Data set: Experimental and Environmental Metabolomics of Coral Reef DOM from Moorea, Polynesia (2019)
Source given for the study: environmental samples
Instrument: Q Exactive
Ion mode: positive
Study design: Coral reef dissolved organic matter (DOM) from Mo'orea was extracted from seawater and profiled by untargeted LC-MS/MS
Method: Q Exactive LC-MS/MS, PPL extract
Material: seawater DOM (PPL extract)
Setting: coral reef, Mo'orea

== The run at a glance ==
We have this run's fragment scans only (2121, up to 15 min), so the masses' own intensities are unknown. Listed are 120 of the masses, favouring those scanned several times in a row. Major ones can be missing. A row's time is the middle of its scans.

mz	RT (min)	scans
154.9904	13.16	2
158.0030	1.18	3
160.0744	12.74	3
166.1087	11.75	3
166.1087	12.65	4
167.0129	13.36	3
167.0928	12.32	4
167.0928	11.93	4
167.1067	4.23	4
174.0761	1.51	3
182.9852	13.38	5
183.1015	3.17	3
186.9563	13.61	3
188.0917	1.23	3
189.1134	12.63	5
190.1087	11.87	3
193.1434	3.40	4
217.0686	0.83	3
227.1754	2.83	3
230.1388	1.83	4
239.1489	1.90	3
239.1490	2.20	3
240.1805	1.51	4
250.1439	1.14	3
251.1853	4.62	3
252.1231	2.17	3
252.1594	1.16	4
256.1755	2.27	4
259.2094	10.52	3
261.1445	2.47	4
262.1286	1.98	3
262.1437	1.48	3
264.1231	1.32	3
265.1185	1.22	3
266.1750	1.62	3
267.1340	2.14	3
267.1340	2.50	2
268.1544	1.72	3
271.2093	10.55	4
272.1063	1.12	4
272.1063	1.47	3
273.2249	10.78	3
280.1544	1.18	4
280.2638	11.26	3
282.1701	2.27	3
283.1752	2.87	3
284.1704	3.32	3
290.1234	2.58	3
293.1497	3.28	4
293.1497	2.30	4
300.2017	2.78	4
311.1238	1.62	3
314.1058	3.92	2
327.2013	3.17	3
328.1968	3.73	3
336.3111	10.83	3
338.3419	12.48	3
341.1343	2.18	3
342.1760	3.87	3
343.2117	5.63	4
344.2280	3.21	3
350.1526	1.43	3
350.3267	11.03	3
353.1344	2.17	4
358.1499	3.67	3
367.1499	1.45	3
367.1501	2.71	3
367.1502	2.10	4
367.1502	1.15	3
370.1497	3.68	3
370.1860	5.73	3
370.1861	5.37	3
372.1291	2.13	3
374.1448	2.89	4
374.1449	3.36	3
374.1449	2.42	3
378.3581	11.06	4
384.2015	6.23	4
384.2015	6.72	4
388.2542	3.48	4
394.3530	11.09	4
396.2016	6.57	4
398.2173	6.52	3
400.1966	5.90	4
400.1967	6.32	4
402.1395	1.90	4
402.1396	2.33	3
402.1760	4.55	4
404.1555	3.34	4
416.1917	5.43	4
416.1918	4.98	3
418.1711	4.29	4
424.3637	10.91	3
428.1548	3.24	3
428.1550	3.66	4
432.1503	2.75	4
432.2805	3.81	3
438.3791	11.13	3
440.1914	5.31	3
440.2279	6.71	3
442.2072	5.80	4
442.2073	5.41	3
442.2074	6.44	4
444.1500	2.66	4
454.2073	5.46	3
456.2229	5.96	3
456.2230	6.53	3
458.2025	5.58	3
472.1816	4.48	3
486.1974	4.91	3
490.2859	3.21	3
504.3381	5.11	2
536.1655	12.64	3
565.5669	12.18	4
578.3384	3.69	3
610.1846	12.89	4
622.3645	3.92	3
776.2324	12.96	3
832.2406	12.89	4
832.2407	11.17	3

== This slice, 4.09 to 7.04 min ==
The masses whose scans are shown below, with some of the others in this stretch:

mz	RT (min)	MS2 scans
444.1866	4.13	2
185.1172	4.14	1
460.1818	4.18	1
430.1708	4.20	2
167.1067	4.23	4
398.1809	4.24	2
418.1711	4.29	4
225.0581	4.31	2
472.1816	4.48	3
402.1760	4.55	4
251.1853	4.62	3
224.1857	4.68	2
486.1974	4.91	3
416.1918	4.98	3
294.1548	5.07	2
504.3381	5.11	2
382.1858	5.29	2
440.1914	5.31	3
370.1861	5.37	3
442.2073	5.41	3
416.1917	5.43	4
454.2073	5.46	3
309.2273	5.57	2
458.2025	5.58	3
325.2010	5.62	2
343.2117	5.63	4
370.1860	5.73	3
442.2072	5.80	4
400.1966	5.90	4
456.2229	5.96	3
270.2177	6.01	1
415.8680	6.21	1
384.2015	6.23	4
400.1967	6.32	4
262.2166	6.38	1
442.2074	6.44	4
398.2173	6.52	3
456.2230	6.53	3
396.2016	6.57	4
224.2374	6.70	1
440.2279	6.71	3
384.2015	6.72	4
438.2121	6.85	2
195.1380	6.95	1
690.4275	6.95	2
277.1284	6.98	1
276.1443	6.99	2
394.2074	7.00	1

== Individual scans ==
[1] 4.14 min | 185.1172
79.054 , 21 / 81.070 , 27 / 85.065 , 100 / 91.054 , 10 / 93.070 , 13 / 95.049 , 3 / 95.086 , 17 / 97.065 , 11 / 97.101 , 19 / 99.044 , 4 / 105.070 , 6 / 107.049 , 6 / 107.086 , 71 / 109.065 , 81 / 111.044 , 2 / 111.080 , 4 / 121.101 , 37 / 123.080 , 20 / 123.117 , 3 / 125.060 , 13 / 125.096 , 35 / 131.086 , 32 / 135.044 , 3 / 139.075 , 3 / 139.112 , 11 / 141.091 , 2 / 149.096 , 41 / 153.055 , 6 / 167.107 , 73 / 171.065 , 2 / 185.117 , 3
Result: Likely formula C10H16O3 ([M+H]+, ion C10H17O3+).
Structure candidates for C10H16O3 [M+H]+, most likely first: 3-isopropenyl-6-oxoheptanoic acid, C=C(C)C(CCC(C)=O)CC(=O)O, p=0.14; none of these, p=0.86
Fragment ions: m/z 79.054 C6H7+; m/z 81.070 C6H9+; m/z 85.065 C5H9O+; m/z 91.054 C7H7+; m/z 93.070 C7H9+; m/z 95.086 C7H11+; m/z 97.065 C6H9O+; m/z 97.101 C7H13+; m/z 105.070 C8H9+; m/z 107.049 C7H7O+; m/z 107.086 C8H11+; m/z 109.065 C7H9O+; m/z 111.080 C7H11O+; m/z 121.101 C9H13+; m/z 123.080 C8H11O+; m/z 125.060 C7H9O2+; m/z 125.096 C8H13O+; m/z 131.086 C10H11+; m/z 139.112 C9H15O+; m/z 149.096 C10H13O+; m/z 167.107 C10H15O2+; m/z 185.117 C10H17O3+ precursor

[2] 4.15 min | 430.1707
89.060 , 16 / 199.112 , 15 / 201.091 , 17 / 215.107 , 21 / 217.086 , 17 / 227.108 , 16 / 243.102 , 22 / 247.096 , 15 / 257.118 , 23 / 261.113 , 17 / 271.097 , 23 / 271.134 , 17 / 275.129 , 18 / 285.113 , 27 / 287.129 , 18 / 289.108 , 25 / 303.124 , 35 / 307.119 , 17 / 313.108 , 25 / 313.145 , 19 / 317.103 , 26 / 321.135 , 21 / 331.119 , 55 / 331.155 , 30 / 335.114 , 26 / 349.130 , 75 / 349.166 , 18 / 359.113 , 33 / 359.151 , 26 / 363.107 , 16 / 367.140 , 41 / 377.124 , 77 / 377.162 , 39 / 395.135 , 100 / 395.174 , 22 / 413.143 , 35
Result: Likely formula C19H24O10 ([M+NH4]+, ion C19H28NO10+).
Fragment ions: m/z 89.060 C4H9O2+; m/z 199.112 C14H15O+; m/z 201.091 C13H13O2+; m/z 215.107 C14H15O2+; m/z 217.086 C13H13O3+; m/z 227.108 C15H15O2+; m/z 247.096 C14H15O4+; m/z 257.118 C16H17O3+; m/z 261.113 C15H17O4+; m/z 271.097 C16H15O4+; m/z 271.134 C17H19O3+; m/z 275.129 C16H19O4+; m/z 285.113 C17H17O4+; m/z 287.129 C17H19O4+; m/z 289.108 C16H17O5+; m/z 303.124 C17H19O5+; m/z 307.119 C16H19O6+; m/z 313.108 C18H17O5+; m/z 317.103 C17H17O6+; m/z 321.135 C17H21O6+; m/z 331.119 C18H19O6+; m/z 335.114 C17H19O7+; m/z 349.130 C18H21O7+; m/z 359.113 C19H19O7+; m/z 363.107 C18H19O8+; m/z 367.140 C18H23O8+; m/z 377.124 C19H21O8+; m/z 395.135 C19H23O9+; m/z 413.143 C19H25O10+

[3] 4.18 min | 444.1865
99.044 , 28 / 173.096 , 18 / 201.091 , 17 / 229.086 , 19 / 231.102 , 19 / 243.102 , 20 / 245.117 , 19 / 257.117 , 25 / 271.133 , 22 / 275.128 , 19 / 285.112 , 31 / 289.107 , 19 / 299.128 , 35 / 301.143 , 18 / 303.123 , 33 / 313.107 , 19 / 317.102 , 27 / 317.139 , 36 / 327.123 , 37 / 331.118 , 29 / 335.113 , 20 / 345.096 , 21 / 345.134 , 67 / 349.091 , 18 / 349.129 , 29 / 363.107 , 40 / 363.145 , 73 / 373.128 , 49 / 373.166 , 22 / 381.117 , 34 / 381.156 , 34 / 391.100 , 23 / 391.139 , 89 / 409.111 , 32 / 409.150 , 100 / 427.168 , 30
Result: Likely formula C20H26O10 ([M+NH4]+, ion C20H30NO10+).
Fragment ions: m/z 99.044 C5H7O2+; m/z 173.096 C12H13O+; m/z 201.091 C13H13O2+; m/z 229.086 C14H13O3+; m/z 231.102 C14H15O3+; m/z 243.102 C15H15O3+; m/z 245.117 C15H17O3+; m/z 271.133 C17H19O3+; m/z 275.128 C16H19O4+; m/z 285.112 C17H17O4+; m/z 299.128 C18H19O4+; m/z 301.143 C18H21O4+; m/z 303.123 C17H19O5+; m/z 313.107 C18H17O5+; m/z 317.102 C17H17O6+; m/z 317.139 C18H21O5+; m/z 327.123 C19H19O5+; m/z 331.118 C18H19O6+; m/z 335.113 C17H19O7+; m/z 345.134 C19H21O6+; m/z 349.091 C17H17O8+; m/z 349.129 C18H21O7+; m/z 363.107 C18H19O8+; m/z 363.145 C19H23O7+; m/z 373.128 C20H21O7+; m/z 381.117 C18H21O9+; m/z 381.156 C19H25O8+; m/z 391.139 C20H23O8+; m/z 409.150 C20H25O9+

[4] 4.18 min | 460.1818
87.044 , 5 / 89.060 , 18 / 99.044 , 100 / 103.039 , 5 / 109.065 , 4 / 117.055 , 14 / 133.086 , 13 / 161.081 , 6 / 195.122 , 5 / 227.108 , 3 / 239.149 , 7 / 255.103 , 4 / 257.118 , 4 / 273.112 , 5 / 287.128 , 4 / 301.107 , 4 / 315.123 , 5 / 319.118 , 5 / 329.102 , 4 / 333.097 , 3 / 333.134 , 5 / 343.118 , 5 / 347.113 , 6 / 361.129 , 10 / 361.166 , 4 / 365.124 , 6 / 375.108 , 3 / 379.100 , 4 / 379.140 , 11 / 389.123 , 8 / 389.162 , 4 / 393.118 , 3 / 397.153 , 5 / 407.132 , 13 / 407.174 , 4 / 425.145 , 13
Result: Likely formula C20H26O11 ([M+NH4]+, ion C20H30NO11+).
Fragment ions: m/z 87.044 C4H7O2+; m/z 89.060 C4H9O2+; m/z 99.044 C5H7O2+; m/z 103.039 C4H7O3+; m/z 117.055 C5H9O3+; m/z 133.086 C6H13O3+; m/z 161.081 C7H13O4+; m/z 195.122 C8H19O5+; m/z 239.149 C10H23O6+; m/z 287.128 C17H19O4+; m/z 301.107 C17H17O5+; m/z 315.123 C18H19O5+; m/z 319.118 C17H19O6+; m/z 333.134 C18H21O6+; m/z 343.118 C19H19O6+; m/z 347.113 C18H19O7+; m/z 361.129 C19H21O7+; m/z 365.124 C18H21O8+; m/z 379.140 C19H23O8+; m/z 389.123 C20H21O8+; m/z 425.145 C20H25O10+

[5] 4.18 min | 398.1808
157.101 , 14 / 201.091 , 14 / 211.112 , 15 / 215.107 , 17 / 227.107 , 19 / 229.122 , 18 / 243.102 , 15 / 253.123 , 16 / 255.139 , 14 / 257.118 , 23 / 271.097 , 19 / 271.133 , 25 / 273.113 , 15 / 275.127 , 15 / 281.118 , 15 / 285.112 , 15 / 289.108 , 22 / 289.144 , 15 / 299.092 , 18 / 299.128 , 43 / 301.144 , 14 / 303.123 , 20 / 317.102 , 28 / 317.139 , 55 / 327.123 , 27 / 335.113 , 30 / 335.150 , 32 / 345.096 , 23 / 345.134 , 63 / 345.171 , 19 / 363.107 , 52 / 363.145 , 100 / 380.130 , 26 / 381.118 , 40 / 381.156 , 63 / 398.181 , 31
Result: Likely formula C19H24O8 ([M+NH4]+, ion C19H28NO8+).
Fragment ions: m/z 157.101 C12H13+; m/z 201.091 C13H13O2+; m/z 211.112 C15H15O+; m/z 215.107 C14H15O2+; m/z 229.122 C15H17O2+; m/z 253.123 C17H17O2+; m/z 255.139 C17H19O2+; m/z 257.118 C16H17O3+; m/z 271.097 C16H15O4+; m/z 271.133 C17H19O3+; m/z 273.113 C16H17O4+; m/z 281.118 C18H17O3+; m/z 285.112 C17H17O4+; m/z 289.108 C16H17O5+; m/z 289.144 C17H21O4+; m/z 299.092 C17H15O5+; m/z 299.128 C18H19O4+; m/z 301.144 C18H21O4+; m/z 303.123 C17H19O5+; m/z 317.102 C17H17O6+; m/z 317.139 C18H21O5+; m/z 327.123 C19H19O5+; m/z 335.113 C17H19O7+; m/z 335.150 C18H23O6+; m/z 345.134 C19H21O6+; m/z 363.145 C19H23O7+; m/z 398.181 C19H28NO8+ precursor

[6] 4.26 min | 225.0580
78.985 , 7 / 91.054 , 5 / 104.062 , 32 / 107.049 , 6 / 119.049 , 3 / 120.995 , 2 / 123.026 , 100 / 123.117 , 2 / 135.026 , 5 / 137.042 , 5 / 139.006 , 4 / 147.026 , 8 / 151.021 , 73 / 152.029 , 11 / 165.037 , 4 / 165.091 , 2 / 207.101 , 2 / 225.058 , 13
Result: Composition C11H13O3S+; not identified further.
Fragment ions: m/z 78.985 CH3O2S+; m/z 91.054 C7H7+; m/z 104.062 C8H8+•; m/z 107.049 C7H7O+; m/z 123.026 C7H7S+; m/z 135.026 C8H7S+; m/z 137.042 C8H9S+; m/z 147.026 C9H7S+; m/z 151.021 C8H7OS+; m/z 152.029 C8H8OS+•; m/z 225.058 C11H13O3S+ precursor

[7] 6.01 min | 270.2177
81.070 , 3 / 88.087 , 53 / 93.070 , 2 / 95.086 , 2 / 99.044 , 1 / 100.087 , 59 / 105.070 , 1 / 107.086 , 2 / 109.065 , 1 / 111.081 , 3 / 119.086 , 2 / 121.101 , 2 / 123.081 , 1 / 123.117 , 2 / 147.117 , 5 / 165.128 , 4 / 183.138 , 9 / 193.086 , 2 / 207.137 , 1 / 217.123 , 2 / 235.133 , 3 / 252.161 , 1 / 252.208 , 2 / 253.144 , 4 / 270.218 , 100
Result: Likely formula C14H27N3O2 ([M+H]+, ion C14H28N3O2+).
Fragment ions: m/z 81.070 C6H9+; m/z 88.087 C3H10N3+; m/z 100.087 C4H10N3+; m/z 111.081 C7H11O+; m/z 147.117 C11H15+; m/z 165.128 C11H17O+; m/z 183.138 C11H19O2+; m/z 270.218 C14H28N3O2+ precursor

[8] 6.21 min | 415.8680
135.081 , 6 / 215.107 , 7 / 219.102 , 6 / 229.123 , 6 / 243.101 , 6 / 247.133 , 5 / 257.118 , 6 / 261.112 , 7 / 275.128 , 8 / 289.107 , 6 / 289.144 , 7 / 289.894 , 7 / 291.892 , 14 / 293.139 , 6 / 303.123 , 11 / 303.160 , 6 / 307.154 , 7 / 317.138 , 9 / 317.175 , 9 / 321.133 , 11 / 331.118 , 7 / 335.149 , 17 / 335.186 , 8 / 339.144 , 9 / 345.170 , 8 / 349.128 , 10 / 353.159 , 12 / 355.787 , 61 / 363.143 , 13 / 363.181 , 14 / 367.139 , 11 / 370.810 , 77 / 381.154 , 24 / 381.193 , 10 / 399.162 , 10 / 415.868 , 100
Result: Losses from the precursor: C2H7N to 370.810. By mass alone: 135.081 C9H11O+.

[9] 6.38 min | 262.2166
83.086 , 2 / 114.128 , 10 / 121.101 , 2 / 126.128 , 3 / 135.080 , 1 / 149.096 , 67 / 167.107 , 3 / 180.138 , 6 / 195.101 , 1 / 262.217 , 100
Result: Composition C17H28NO+; not identified further.
Fragment ions: m/z 114.128 C7H16N+; m/z 126.128 C8H16N+; m/z 149.096 C10H13O+; m/z 180.138 C11H18NO+; m/z 262.217 C17H28NO+ precursor

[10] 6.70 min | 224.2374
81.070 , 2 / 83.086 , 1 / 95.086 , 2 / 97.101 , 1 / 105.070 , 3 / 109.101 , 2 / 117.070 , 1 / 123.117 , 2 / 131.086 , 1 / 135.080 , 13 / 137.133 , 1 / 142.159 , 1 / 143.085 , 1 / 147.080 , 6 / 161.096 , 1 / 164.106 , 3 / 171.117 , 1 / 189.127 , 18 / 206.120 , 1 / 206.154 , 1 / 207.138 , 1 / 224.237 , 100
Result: Best ion formula, uncertain: C15H30N+. This spectrum alone may not be enough to confirm it.

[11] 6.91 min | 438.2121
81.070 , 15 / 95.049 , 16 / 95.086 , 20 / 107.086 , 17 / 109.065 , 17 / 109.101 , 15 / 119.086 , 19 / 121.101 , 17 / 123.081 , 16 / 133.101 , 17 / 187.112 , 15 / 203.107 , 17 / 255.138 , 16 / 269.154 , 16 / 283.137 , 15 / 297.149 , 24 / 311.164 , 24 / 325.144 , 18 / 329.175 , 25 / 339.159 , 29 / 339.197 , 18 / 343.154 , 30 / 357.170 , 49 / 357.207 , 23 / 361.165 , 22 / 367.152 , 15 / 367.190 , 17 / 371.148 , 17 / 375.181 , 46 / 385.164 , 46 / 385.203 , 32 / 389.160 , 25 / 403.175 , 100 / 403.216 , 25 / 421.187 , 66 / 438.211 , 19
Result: Likely formula C22H28O8 ([M+NH4]+, ion C22H32NO8+).
Fragment ions: m/z 81.070 C6H9+; m/z 95.049 C6H7O+; m/z 95.086 C7H11+; m/z 107.086 C8H11+; m/z 109.065 C7H9O+; m/z 109.101 C8H13+; m/z 119.086 C9H11+; m/z 121.101 C9H13+; m/z 123.081 C8H11O+; m/z 133.101 C10H13+; m/z 187.112 C13H15O+; m/z 203.107 C13H15O2+; m/z 255.138 C17H19O2+; m/z 269.154 C18H21O2+; m/z 297.149 C19H21O3+; m/z 311.164 C20H23O3+; m/z 325.144 C20H21O4+; m/z 329.175 C20H25O4+; m/z 339.159 C21H23O4+; m/z 343.154 C20H23O5+; m/z 357.170 C21H25O5+; m/z 361.165 C20H25O6+; m/z 371.148 C21H23O6+; m/z 375.181 C21H27O6+; m/z 385.164 C22H25O6+; m/z 389.160 C21H25O7+; m/z 403.175 C22H27O7+; m/z 421.187 C22H29O8+; m/z 438.211 C22H32NO8+ precursor

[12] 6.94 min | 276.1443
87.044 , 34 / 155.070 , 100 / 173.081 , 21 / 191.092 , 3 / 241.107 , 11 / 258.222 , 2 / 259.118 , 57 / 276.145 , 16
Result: Composition C12H22NO6+; not identified further.
Fragment ions: m/z 87.044 C4H7O2+; m/z 155.070 C8H11O3+; m/z 173.081 C8H13O4+; m/z 241.107 C12H17O5+; m/z 259.118 C12H19O6+; m/z 276.145 C12H22NO6+ precursor

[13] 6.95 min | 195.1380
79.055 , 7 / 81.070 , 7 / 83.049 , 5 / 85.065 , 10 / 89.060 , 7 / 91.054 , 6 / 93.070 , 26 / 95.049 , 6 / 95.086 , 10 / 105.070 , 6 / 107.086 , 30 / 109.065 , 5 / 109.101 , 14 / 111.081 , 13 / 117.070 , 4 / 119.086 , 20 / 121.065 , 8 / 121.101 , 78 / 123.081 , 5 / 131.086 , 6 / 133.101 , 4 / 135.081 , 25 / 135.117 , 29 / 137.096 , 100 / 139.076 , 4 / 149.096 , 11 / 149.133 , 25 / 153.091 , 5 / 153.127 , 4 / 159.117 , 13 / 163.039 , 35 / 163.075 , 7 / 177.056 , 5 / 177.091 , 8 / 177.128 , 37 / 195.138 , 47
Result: Composition C12H19O2+; not identified further.
Fragment ions: m/z 79.055 C6H7+; m/z 81.070 C6H9+; m/z 83.049 C5H7O+; m/z 85.065 C5H9O+; m/z 91.054 C7H7+; m/z 93.070 C7H9+; m/z 95.049 C6H7O+; m/z 95.086 C7H11+; m/z 105.070 C8H9+; m/z 107.086 C8H11+; m/z 109.065 C7H9O+; m/z 109.101 C8H13+; m/z 111.081 C7H11O+; m/z 117.070 C9H9+; m/z 119.086 C9H11+; m/z 121.065 C8H9O+; m/z 121.101 C9H13+; m/z 123.081 C8H11O+; m/z 131.086 C10H11+; m/z 135.081 C9H11O+; m/z 135.117 C10H15+; m/z 137.096 C9H13O+; m/z 149.096 C10H13O+; m/z 149.133 C11H17+; m/z 153.091 C9H13O2+; m/z 153.127 C10H17O+; m/z 159.117 C12H15+; m/z 177.128 C12H17O+; m/z 195.138 C12H19O2+ precursor

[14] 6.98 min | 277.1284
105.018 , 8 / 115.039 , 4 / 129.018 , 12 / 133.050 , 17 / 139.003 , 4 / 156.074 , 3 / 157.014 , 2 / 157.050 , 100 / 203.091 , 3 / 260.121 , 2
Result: Triethyl citrate, C12H20O7, [M+H]+, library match (level 2). SMILES CCOC(=O)CC(O)(CC(=O)OCC)C(=O)OCC.
Fragment ions: m/z 105.018 C3H5O4+; m/z 115.039 C5H7O3+; m/z 129.018 C5H5O4+; m/z 133.050 C5H9O4+; m/z 157.050 C7H9O4+; m/z 203.091 C9H15O5+

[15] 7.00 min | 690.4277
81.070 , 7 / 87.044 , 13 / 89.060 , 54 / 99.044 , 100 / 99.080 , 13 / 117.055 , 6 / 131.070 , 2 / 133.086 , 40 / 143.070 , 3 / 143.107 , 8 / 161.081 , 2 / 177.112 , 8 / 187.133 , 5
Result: Likely formula C31H60O15 ([M+NH4]+, ion C31H64NO15+). Likely class: Organooxygen compounds.
Structure candidates for C31H60O15 [M+NH4]+, most likely first: C#CCOCCOCCOCCOCCOCCOCCOCCOCCOCCOCCOCCOCCOCCOCCO, p=0.19; C=CC(=O)OCCOCCOCCOCCOCCOCCOCCOCCOCCOCCOCCOCCOCCOCC, p=0.06; none of these, p=0.75
Fragment ions: m/z 81.070 C6H9+; m/z 87.044 C4H7O2+; m/z 89.060 C4H9O2+; m/z 99.044 C5H7O2+; m/z 99.080 C6H11O+; m/z 117.055 C5H9O3+; m/z 133.086 C6H13O3+; m/z 143.107 C8H15O2+; m/z 177.112 C8H17O4+; m/z 187.133 C10H19O3+

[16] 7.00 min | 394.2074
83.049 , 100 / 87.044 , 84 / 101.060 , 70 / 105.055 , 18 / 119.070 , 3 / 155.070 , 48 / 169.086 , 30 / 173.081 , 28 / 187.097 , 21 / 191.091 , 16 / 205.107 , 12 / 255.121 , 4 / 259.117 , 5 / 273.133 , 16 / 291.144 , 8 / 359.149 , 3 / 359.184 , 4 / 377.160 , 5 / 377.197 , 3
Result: Likely formula C17H28O9 ([M+NH4]+, ion C17H32NO9+).
Structure candidates for C17H28O9 [M+NH4]+, most likely first: CCC(O)CC(=O)OC(C)CC(=O)OC(C)CC(=O)OC(C)CC(=O)O (in silico), p=0.09; COC(=O)CC(C)OC(=O)CC(C)OC(=O)CC(C)OC(=O)CC(C)O (in silico), p=0.03; none of these, p=0.88
Fragment ions: m/z 83.049 C5H7O+; m/z 87.044 C4H7O2+; m/z 101.060 C5H9O2+; m/z 105.055 C4H9O3+; m/z 155.070 C8H11O3+; m/z 169.086 C9H13O3+; m/z 173.081 C8H13O4+; m/z 187.097 C9H15O4+; m/z 191.091 C8H15O5+; m/z 205.107 C9H17O5+; m/z 259.117 C12H19O6+; m/z 273.133 C13H21O6+; m/z 291.144 C13H23O7+

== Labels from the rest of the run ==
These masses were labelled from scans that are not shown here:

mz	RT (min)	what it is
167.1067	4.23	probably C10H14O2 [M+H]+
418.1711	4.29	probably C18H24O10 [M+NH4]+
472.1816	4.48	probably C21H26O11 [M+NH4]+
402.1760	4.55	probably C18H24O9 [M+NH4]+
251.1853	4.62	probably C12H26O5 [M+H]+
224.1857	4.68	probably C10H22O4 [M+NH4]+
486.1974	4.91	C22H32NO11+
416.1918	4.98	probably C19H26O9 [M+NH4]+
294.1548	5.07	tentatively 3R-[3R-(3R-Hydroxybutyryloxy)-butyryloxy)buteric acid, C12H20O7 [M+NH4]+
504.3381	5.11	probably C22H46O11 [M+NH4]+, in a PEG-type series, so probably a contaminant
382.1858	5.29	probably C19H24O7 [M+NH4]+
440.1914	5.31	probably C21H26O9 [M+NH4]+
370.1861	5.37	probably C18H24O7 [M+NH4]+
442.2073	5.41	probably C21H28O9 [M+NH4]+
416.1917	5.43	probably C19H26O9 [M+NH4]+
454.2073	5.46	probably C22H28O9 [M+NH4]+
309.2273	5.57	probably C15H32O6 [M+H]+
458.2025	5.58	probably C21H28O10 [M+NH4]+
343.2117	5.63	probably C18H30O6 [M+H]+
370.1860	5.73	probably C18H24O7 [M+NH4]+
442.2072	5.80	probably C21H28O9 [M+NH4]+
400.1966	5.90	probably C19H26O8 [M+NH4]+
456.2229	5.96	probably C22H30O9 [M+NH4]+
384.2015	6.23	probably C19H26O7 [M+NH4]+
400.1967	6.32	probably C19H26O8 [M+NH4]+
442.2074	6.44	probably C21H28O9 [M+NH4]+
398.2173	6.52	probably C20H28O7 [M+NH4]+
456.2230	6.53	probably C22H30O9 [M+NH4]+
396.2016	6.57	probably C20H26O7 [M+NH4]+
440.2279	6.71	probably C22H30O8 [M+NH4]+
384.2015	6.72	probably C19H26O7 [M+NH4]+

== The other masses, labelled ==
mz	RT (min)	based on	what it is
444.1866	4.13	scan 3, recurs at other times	probably C20H26O10 [M+NH4]+ (perhaps background, or a peak's tail)
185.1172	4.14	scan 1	probably C10H16O3 [M+H]+
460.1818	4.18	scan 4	probably C20H26O11 [M+NH4]+
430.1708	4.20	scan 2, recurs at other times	probably C19H24O10 [M+NH4]+ (perhaps background, or a peak's tail)
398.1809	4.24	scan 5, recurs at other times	probably C19H24O8 [M+NH4]+ (perhaps background, or a peak's tail)
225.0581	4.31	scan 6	C11H13O3S+
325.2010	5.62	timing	probably [M+H-H2O]+ of the molecule that gives 343.2117 (C18H30O6)
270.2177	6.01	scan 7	probably C14H27N3O2 [M+H]+
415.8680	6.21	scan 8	not assigned
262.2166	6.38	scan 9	C17H28NO+
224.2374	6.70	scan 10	tentatively C15H30N+
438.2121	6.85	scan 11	probably C22H28O8 [M+NH4]+
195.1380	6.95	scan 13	C12H19O2+
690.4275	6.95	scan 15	probably C31H60O15 [M+NH4]+, in a PEG-type series, so probably a contaminant
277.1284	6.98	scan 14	putatively Triethyl citrate, C12H20O7 [M+H]+, usually a lab contaminant
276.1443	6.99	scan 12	C12H22NO6+
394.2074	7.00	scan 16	probably C17H28O9 [M+NH4]+

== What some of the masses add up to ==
- At 5.63 min, 2 masses probably come from one molecule, C18H30O6: 343.2117 [M+H]+ and 325.2010 [M+H-H2O]+.